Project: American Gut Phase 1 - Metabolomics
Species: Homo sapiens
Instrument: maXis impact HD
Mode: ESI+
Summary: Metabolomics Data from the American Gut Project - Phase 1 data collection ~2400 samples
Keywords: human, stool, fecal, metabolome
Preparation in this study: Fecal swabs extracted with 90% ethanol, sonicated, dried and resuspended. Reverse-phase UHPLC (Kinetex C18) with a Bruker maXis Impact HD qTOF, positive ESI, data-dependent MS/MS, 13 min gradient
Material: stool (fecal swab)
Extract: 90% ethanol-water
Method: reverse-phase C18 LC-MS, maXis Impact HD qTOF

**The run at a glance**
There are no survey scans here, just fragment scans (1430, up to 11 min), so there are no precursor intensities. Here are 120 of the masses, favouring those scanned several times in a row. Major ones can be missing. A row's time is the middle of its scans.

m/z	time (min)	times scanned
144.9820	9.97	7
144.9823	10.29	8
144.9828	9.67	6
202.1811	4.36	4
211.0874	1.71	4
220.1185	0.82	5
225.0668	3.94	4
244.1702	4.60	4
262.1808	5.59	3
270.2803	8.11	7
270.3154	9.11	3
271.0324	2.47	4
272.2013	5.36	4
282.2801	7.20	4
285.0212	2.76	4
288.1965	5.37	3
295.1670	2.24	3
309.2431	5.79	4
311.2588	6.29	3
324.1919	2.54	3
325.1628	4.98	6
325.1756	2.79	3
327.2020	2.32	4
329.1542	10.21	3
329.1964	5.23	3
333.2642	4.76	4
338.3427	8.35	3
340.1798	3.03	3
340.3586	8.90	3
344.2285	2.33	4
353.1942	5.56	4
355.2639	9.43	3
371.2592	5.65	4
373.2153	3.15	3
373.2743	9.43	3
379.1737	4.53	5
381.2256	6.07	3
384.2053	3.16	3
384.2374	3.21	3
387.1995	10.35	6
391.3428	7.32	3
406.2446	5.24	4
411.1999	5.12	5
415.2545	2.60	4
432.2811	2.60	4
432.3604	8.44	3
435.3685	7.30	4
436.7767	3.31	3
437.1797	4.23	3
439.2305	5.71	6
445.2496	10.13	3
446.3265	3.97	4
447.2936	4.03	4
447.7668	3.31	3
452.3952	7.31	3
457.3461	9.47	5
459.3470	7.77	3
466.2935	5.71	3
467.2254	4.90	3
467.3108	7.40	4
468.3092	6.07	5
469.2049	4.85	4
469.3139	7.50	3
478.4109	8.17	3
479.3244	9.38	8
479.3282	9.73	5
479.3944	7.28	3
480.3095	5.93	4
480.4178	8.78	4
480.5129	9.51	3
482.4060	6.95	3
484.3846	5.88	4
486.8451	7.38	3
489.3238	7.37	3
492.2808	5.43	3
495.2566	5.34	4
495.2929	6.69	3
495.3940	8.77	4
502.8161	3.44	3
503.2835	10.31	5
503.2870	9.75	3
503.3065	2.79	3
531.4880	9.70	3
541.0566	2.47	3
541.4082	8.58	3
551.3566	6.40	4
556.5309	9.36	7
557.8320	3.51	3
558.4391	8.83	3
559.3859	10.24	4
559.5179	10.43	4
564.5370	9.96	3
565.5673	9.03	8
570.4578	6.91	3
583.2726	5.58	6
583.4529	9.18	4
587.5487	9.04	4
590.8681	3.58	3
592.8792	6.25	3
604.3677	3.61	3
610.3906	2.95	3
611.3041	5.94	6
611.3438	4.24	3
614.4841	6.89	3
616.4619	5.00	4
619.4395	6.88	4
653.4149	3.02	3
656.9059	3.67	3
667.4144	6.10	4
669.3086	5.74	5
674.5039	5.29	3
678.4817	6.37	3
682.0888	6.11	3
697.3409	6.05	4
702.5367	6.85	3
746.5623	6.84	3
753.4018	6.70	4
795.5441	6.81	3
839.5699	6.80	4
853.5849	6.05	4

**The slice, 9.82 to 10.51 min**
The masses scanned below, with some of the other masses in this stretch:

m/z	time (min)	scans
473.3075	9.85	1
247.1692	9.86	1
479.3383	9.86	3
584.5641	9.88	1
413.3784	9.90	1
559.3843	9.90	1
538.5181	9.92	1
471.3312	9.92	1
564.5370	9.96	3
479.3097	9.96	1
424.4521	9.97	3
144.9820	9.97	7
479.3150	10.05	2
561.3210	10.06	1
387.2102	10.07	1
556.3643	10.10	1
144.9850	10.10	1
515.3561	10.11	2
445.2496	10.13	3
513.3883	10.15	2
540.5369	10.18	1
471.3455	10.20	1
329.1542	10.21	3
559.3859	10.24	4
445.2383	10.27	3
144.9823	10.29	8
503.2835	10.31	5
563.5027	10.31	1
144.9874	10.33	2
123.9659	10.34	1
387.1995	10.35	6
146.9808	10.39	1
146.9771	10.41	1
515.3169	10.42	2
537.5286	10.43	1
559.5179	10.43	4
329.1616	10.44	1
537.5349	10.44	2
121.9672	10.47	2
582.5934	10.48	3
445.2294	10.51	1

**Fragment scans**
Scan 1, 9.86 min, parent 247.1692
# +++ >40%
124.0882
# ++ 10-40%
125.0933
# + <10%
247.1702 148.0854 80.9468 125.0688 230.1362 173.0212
Ion formula probably C16H23O2+.

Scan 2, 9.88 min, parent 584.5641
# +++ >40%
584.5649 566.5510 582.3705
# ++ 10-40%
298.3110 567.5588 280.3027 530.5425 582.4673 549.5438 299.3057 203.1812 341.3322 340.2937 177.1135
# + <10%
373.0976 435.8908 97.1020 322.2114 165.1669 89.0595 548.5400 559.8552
Neutral losses: H2O to 566.5510, 2 H2O to 548.5400. Low-mass fragments fit 97.1020 C7H13+, 89.0595 C4H9O2+. No confident formula. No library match.

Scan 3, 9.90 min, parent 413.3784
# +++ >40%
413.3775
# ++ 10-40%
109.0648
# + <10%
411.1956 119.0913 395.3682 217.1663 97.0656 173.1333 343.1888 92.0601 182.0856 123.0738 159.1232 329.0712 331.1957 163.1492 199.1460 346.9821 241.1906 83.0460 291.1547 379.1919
Ion formula probably C29H49O+.

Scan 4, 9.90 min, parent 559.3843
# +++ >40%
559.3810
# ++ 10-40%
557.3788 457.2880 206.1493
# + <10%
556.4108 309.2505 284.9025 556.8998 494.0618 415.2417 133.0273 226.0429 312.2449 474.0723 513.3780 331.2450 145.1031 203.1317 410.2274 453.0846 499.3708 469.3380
Neutral losses: CH2O2 to 513.3780. No confident formula. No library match.

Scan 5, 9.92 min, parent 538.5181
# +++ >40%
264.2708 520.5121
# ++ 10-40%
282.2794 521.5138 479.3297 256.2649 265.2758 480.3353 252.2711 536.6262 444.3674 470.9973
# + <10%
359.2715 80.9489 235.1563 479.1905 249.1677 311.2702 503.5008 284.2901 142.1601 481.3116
The ion is C34H68NO3+.

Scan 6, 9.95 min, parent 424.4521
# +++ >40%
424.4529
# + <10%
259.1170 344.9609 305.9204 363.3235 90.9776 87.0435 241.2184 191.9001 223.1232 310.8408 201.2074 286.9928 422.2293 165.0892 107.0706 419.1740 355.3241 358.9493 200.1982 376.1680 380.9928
Ion formula probably C28H58NO+. A better scan would help confirm this.

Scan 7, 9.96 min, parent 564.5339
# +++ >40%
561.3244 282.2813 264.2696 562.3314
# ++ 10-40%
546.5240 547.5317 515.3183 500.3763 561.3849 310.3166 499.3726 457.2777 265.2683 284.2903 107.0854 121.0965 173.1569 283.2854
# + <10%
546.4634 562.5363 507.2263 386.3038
Ion formula probably C36H70NO3+. Much of the strong signal is not assigned to this ion.

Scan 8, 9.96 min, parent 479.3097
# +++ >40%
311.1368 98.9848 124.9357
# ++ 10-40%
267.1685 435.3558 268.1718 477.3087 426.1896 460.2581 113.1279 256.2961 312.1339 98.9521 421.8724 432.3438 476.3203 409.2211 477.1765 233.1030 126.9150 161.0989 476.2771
Ion formula probably C24H48O7P+. A better scan would help confirm this.

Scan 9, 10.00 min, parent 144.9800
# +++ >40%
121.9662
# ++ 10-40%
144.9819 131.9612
Likely inorganic or metal-containing ion.

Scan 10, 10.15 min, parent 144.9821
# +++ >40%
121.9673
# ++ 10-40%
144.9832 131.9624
Likely inorganic or metal-containing ion.

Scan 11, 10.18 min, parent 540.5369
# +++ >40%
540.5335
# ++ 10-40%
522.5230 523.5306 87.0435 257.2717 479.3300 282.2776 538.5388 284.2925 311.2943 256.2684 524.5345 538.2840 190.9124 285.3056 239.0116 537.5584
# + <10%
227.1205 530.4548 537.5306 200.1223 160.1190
Ion formula probably C34H70NO3+.

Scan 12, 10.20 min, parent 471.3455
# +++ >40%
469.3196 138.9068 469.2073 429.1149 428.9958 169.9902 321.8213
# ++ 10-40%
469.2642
Ion formula probably C30H47O4+. A better scan would help confirm this.

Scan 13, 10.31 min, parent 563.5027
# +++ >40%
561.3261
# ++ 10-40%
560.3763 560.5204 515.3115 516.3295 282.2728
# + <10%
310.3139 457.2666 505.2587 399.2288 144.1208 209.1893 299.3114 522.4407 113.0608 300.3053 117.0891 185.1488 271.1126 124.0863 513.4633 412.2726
The ion is C36H67O4+. A better scan would help confirm this. Much of the strong signal is not assigned to this ion.

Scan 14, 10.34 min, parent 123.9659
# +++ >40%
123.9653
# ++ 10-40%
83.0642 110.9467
Likely inorganic or metal-containing ion. A better scan would help confirm this.

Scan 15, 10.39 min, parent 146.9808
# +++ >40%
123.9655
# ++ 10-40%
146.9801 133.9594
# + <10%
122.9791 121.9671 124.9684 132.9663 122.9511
Likely inorganic or metal-containing ion.

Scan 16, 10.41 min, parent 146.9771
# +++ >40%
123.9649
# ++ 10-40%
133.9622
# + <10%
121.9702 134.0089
Likely inorganic or metal-containing ion.

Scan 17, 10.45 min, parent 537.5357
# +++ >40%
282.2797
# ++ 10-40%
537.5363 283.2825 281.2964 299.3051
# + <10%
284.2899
Tentatively N-[2-(hexadecanoylamino)ethyl]hexadecanamide, CCCCCCCCCCCCCCCC(=O)NCCNC(=O)CCCCCCCCCCCCCCC or a related isomer (C34H68N2O2, [M+H]+). A better scan would help confirm this.
Peaks: 537.5363 = precursor | 299.3051 = C18H39N2O+ | 282.2797 = C18H36NO+

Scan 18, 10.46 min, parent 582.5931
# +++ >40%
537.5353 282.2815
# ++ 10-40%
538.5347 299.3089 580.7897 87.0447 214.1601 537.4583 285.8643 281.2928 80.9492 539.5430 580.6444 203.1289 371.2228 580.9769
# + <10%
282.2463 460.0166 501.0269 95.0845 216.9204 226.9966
Ion formula probably C36H76N3O2+. A better scan would help confirm this.

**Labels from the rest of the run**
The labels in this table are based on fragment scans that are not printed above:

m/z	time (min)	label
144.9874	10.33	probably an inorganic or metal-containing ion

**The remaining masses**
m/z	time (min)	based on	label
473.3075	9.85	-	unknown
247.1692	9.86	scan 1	tentatively C16H23O2+
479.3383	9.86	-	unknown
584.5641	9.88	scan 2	unknown
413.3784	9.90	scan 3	tentatively C29H49O+
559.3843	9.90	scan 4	unknown
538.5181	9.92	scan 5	probably C34H68NO3+
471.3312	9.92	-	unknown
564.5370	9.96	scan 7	tentatively C36H70NO3+ (the spectrum may be mixed)
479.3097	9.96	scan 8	tentatively C24H48O7P+
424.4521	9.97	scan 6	tentatively C28H58NO+
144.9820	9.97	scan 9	probably an inorganic or metal-containing ion
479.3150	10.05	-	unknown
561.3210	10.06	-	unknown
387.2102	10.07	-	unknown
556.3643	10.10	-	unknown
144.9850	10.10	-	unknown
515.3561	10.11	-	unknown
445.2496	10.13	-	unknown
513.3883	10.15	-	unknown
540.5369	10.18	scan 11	tentatively C34H70NO3+
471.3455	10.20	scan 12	tentatively C30H47O4+
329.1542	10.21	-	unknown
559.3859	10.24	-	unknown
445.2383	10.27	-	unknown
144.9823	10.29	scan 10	probably an inorganic or metal-containing ion
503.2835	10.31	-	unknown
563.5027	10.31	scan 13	probably C36H67O4+ (the spectrum may be mixed)
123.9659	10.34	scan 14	probably an inorganic or metal-containing ion
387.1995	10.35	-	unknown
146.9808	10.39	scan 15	probably an inorganic or metal-containing ion
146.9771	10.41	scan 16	probably an inorganic or metal-containing ion
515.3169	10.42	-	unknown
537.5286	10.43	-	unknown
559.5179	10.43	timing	probably [M+Na]+ of the molecule that gives 537.5349 (tentatively N-[2-(hexadecanoylamino)ethyl]hexadecanamide or an isomer), usually a lab contaminant
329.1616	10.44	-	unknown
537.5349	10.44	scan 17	tentatively N-[2-(hexadecanoylamino)ethyl]hexadecanamide or an isomer, C34H68N2O2 [M+H]+, usually a lab contaminant
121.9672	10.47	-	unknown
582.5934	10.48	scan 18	tentatively C36H76N3O2+
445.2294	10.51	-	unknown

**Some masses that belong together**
- At 10.44 min, 2 masses probably come from one molecule, tentatively N-[2-(hexadecanoylamino)ethyl]hexadecanamide or an isomer (C34H68N2O2), usually a lab contaminant: 537.5349 [M+H]+ and 559.5179 [M+Na]+.